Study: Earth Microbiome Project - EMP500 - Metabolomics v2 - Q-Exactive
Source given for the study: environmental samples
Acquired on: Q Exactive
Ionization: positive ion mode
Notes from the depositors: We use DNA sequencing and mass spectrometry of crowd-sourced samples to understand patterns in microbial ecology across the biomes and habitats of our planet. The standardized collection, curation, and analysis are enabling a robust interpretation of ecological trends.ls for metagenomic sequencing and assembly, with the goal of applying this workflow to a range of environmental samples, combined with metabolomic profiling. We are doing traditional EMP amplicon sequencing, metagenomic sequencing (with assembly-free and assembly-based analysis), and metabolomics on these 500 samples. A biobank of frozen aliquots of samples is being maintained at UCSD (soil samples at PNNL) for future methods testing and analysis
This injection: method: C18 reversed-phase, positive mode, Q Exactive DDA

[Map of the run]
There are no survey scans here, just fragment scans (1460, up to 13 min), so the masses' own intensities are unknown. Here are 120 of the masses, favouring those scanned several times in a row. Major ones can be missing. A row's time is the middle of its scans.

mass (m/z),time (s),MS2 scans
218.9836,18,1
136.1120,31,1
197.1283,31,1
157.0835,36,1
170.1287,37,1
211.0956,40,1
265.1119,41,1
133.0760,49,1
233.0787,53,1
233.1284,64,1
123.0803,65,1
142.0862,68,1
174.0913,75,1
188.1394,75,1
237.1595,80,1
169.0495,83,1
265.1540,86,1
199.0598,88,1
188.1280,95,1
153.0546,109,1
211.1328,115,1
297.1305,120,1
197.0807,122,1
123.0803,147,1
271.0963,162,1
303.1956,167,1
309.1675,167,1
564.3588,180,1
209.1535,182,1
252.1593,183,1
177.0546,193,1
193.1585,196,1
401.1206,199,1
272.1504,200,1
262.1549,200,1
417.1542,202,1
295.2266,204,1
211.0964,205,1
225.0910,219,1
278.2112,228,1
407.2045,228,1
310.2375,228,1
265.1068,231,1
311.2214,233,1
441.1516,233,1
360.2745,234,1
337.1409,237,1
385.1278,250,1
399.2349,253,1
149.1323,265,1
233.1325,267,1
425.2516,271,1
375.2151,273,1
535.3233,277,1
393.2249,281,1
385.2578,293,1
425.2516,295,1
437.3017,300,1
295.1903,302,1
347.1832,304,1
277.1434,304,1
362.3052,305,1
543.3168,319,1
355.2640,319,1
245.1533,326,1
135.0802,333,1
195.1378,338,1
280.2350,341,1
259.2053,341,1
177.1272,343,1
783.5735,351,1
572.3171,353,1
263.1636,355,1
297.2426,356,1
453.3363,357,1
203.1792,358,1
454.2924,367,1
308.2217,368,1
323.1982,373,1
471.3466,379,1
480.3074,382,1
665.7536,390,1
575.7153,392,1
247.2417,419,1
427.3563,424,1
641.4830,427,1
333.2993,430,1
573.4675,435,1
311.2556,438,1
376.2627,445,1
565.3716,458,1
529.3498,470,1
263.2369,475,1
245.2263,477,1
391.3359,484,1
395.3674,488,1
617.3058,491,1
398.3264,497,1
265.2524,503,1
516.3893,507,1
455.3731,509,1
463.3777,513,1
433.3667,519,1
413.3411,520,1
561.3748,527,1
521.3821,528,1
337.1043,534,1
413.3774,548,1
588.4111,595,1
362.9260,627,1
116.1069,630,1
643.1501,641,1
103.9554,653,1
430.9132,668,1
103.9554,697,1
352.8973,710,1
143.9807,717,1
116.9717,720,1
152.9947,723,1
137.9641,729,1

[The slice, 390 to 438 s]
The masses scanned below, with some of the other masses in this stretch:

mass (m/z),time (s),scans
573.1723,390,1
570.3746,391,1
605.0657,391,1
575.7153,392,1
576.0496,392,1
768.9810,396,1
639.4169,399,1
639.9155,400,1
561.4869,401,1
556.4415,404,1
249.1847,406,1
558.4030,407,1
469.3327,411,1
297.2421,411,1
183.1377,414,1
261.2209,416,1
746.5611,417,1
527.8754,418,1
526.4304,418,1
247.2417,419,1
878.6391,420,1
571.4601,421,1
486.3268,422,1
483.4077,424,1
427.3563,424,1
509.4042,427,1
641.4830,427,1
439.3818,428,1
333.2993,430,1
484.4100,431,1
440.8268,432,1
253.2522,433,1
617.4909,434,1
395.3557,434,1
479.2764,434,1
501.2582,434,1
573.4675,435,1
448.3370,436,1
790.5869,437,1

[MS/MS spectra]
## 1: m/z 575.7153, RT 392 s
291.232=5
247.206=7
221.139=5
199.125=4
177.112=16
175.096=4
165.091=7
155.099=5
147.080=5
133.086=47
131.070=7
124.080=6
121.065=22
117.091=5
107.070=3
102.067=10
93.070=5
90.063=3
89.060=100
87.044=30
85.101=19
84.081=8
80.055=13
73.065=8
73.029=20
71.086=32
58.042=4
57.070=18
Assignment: By mass alone: 165.091 C10H13O2+, 133.086 C6H13O3+, 131.070 C6H11O3+, 121.065 C8H9O+, 117.091 C6H13O2+, 89.060 C4H9O2+, 87.044 C4H7O2+, 85.101 C6H13+, 84.081 C5H10N+, 73.065 C4H9O+, 73.029 C3H5O2+, 71.086 C5H11+. Often a marker: 133.086 (polyethylene glycol unit), 89.060 (polyethylene glycol unit); isomers are possible. Formula: undetermined. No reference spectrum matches.

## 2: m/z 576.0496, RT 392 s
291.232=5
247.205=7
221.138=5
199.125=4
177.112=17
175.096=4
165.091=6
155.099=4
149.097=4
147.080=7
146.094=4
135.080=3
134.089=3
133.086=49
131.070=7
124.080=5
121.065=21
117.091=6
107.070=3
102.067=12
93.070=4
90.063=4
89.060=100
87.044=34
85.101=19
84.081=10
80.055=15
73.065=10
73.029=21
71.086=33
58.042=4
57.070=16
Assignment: By mass alone: 133.086 C6H13O3+, 131.070 C6H11O3+, 121.065 C8H9O+, 117.091 C6H13O2+, 89.060 C4H9O2+, 87.044 C4H7O2+, 85.101 C6H13+, 84.081 C5H10N+, 73.065 C4H9O+, 73.029 C3H5O2+, 71.086 C5H11+. Often a marker: 133.086 (polyethylene glycol unit), 89.060 (polyethylene glycol unit); isomers are possible. Formula: undetermined. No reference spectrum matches.

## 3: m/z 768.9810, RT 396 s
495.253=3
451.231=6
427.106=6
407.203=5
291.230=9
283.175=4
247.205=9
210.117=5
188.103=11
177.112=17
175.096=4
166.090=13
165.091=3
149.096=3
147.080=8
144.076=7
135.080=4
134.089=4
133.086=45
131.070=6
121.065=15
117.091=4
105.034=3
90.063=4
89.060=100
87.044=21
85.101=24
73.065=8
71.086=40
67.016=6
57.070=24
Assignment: By mass alone: 133.086 C6H13O3+, 131.070 C6H11O3+, 121.065 C8H9O+, 89.060 C4H9O2+, 87.044 C4H7O2+, 85.101 C6H13+, 73.065 C4H9O+, 71.086 C5H11+, 57.070 C4H9+. Often a marker: 133.086 (polyethylene glycol unit), 89.060 (polyethylene glycol unit); isomers are possible. Formula: undetermined. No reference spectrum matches.

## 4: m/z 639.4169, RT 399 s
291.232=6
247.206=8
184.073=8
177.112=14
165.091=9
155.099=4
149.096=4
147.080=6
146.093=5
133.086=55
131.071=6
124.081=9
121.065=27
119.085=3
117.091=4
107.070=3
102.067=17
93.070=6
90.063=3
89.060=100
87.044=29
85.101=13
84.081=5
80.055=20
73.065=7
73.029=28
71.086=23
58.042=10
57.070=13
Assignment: By mass alone: 165.091 C10H13O2+, 133.086 C6H13O3+, 131.071 C6H11O3+, 121.065 C8H9O+, 93.070 C7H9+, 89.060 C4H9O2+, 87.044 C4H7O2+, 85.101 C6H13+, 84.081 C5H10N+, 73.065 C4H9O+, 73.029 C3H5O2+, 71.086 C5H11+, 57.070 C4H9+. Often a marker: 133.086 (polyethylene glycol unit), 89.060 (polyethylene glycol unit); isomers are possible. Formula: undetermined. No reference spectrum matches.

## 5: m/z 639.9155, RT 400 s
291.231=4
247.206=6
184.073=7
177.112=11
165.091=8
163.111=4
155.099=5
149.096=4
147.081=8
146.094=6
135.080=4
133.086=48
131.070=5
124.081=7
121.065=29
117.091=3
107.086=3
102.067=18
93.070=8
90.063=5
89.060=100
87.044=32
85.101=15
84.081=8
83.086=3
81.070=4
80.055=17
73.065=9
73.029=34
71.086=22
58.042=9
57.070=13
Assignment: By mass alone: 165.091 C10H13O2+, 133.086 C6H13O3+, 121.065 C8H9O+, 93.070 C7H9+, 89.060 C4H9O2+, 87.044 C4H7O2+, 85.101 C6H13+, 84.081 C5H10N+, 73.065 C4H9O+, 73.029 C3H5O2+, 71.086 C5H11+. Often a marker: 133.086 (polyethylene glycol unit), 89.060 (polyethylene glycol unit); isomers are possible. Formula: undetermined. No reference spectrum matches.

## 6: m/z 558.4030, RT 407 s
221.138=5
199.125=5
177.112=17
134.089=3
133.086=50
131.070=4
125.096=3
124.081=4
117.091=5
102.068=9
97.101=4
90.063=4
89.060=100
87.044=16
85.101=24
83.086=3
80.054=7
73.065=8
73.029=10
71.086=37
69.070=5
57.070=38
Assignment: By mass alone: 133.086 C6H13O3+, 89.060 C4H9O2+, 87.044 C4H7O2+, 85.101 C6H13+, 73.065 C4H9O+, 73.029 C3H5O2+, 71.086 C5H11+, 69.070 C5H9+, 57.070 C4H9+. Often a marker: 133.086 (polyethylene glycol unit), 89.060 (polyethylene glycol unit); isomers are possible. Formula: undetermined. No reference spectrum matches.

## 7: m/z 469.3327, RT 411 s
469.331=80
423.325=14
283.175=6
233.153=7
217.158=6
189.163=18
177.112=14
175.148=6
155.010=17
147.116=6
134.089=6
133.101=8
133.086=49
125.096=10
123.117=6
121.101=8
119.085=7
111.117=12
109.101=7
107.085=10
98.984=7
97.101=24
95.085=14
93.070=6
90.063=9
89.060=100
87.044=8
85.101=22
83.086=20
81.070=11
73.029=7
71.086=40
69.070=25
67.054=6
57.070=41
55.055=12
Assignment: By mass alone: 147.116 C11H15+, 133.101 C10H13+, 133.086 C6H13O3+, 125.096 C8H13O+, 123.117 C9H15+, 121.101 C9H13+, 119.085 C9H11+, 111.117 C8H15+, 109.101 C8H13+, 107.085 C8H11+, 97.101 C7H13+, 95.085 C7H11+, 93.070 C7H9+, 89.060 C4H9O2+, 87.044 C4H7O2+, 85.101 C6H13+, 83.086 C6H11+, 81.070 C6H9+, 73.029 C3H5O2+, 71.086 C5H11+, 69.070 C5H9+, 67.054 C5H7+, 57.070 C4H9+, 55.055 C4H7+. Often a marker: 133.086 (polyethylene glycol unit), 89.060 (polyethylene glycol unit); isomers are possible. Formula: undetermined. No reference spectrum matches.

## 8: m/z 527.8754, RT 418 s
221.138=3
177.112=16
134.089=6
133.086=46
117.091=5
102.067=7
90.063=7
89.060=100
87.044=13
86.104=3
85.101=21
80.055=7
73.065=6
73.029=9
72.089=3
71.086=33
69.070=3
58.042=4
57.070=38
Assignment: By mass alone: 133.086 C6H13O3+, 89.060 C4H9O2+, 87.044 C4H7O2+, 85.101 C6H13+, 73.065 C4H9O+, 73.029 C3H5O2+, 71.086 C5H11+, 57.070 C4H9+. Often a marker: 133.086 (polyethylene glycol unit), 89.060 (polyethylene glycol unit); isomers are possible. Formula: undetermined. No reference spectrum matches.

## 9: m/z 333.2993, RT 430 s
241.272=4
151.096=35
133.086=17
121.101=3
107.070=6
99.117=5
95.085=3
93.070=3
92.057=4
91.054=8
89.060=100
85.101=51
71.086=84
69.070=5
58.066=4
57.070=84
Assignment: Tentatively 2-[2-(2-tridecoxyethoxy)ethoxy]ethanol, CCCCCCCCCCCCCOCCOCCOCCO or a related isomer (C19H40O4, [M+H]+). Class: Organooxygen compounds.
Annotated peaks: 57.070 C4H9+; 69.070 C5H9+; 71.086 C5H11+; 85.101 C6H13+; 91.054 C7H7+; 99.117 C7H15+; 107.070 C4H11O3+; 151.096 C6H15O4+

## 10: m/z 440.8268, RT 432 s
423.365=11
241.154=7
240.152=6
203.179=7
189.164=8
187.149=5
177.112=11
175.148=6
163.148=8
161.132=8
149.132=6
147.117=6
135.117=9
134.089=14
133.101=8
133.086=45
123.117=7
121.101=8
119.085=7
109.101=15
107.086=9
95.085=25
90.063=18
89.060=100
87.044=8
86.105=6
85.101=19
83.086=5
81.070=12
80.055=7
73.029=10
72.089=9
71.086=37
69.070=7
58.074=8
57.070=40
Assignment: By mass alone: 163.148 C12H19+, 161.132 C12H17+, 149.132 C11H17+, 147.117 C11H15+, 135.117 C10H15+, 133.101 C10H13+, 133.086 C6H13O3+, 123.117 C9H15+, 121.101 C9H13+, 119.085 C9H11+, 109.101 C8H13+, 107.086 C8H11+, 95.085 C7H11+, 89.060 C4H9O2+, 87.044 C4H7O2+, 85.101 C6H13+, 83.086 C6H11+, 81.070 C6H9+, 73.029 C3H5O2+, 71.086 C5H11+, 69.070 C5H9+, 57.070 C4H9+. Often a marker: 133.086 (polyethylene glycol unit), 89.060 (polyethylene glycol unit); isomers are possible. Formula: undetermined. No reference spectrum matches.

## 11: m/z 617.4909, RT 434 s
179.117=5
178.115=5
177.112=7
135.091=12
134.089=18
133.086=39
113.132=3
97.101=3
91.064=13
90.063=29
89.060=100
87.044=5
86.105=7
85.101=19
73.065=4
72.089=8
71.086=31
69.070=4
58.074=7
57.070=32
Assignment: By mass alone: 133.086 C6H13O3+, 89.060 C4H9O2+, 87.044 C4H7O2+, 85.101 C6H13+, 71.086 C5H11+. Often a marker: 133.086 (polyethylene glycol unit), 89.060 (polyethylene glycol unit); isomers are possible. Formula: undetermined. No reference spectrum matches.

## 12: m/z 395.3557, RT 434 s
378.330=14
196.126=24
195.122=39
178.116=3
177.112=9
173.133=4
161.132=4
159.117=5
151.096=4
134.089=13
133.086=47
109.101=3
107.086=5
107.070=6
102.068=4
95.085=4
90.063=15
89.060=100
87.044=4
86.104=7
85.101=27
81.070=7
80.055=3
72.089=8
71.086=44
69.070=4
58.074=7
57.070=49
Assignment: Mass differences fit NH3 to 378.330. By mass alone: 133.086 C6H13O3+, 107.070 C4H11O3+, 89.060 C4H9O2+, 85.101 C6H13+, 81.070 C6H9+, 71.086 C5H11+, 57.070 C4H9+. Often a marker: 133.086 (polyethylene glycol unit), 89.060 (polyethylene glycol unit); isomers are possible. Formula: undetermined. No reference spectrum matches.

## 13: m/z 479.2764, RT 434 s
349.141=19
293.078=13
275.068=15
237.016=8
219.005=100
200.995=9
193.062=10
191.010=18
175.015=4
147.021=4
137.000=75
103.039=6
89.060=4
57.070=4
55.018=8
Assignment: Ion formula probably C28H40NaO5+. A better scan would help confirm this.
Annotated peaks: 55.018 C3H3O+; 57.070 C4H9+; 103.039 C4H7O3+; 193.062 C12H10NaO+; 293.078 C16H14NaO4+; 349.141 C20H22NaO4+

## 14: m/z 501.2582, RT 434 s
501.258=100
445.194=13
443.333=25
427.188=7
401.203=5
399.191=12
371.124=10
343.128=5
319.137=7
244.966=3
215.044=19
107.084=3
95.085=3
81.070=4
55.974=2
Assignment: Ion formula probably C23H43NaO8P+. Another ion of the same compound would help confirm this.

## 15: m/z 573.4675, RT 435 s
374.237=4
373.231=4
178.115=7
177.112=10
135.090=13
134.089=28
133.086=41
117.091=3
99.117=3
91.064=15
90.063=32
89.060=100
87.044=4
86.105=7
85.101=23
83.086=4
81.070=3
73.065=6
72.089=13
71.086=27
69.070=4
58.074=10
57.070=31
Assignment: Ion formula probably C28H65N2O9+. Another ion of the same compound would help confirm this.
Annotated peaks: 57.070 C4H9+; 71.086 C5H11+; 73.065 C4H9O+; 85.101 C6H13+; 87.044 C4H7O2+; 89.060 C4H9O2+; 133.086 C6H13O3+; 177.112 C8H17O4+

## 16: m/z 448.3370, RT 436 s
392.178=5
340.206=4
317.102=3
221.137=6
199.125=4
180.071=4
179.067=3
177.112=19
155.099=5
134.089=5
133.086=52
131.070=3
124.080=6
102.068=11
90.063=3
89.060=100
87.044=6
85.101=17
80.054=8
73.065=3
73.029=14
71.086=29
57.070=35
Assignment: By mass alone: 133.086 C6H13O3+, 89.060 C4H9O2+, 87.044 C4H7O2+, 85.101 C6H13+, 73.029 C3H5O2+, 71.086 C5H11+, 57.070 C4H9+. Often a marker: 133.086 (polyethylene glycol unit), 89.060 (polyethylene glycol unit); isomers are possible. Formula: undetermined. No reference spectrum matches.

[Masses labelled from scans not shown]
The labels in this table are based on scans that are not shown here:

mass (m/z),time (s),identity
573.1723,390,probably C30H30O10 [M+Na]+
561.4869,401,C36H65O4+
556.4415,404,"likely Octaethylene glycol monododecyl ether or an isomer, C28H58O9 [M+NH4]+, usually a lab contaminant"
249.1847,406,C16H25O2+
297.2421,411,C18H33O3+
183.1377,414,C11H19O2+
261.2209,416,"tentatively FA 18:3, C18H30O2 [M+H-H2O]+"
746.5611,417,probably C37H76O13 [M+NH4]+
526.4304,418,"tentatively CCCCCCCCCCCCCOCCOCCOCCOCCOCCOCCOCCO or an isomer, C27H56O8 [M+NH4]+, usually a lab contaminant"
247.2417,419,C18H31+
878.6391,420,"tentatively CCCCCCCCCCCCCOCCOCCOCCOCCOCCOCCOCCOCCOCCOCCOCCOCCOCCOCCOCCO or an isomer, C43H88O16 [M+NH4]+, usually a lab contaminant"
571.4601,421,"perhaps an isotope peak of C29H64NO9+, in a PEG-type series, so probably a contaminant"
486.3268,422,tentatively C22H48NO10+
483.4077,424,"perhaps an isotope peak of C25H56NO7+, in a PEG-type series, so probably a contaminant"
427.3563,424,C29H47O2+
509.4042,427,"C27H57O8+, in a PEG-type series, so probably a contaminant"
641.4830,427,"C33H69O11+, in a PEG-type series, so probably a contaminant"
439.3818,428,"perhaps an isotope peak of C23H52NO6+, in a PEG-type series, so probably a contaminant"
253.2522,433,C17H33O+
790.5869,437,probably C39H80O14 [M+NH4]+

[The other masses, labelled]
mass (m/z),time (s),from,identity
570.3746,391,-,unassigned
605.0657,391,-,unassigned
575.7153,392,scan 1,unassigned
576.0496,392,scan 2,unassigned
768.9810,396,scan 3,unassigned
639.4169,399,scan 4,unassigned
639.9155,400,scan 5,unassigned
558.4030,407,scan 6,unassigned
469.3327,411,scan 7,unassigned
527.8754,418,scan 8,unassigned
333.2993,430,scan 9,"tentatively 2-[2-(2-tridecoxyethoxy)ethoxy]ethanol or an isomer, C19H40O4 [M+H]+, usually a lab contaminant"
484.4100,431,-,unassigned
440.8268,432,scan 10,unassigned
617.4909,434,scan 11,unassigned
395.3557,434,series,"likely an ethoxylated polymer, one of a series 44.026 Da apart in neutral mass"
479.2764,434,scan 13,tentatively C28H40NaO5+
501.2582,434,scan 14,tentatively C23H43NaO8P+
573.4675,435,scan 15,tentatively C28H65N2O9+
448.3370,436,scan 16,unassigned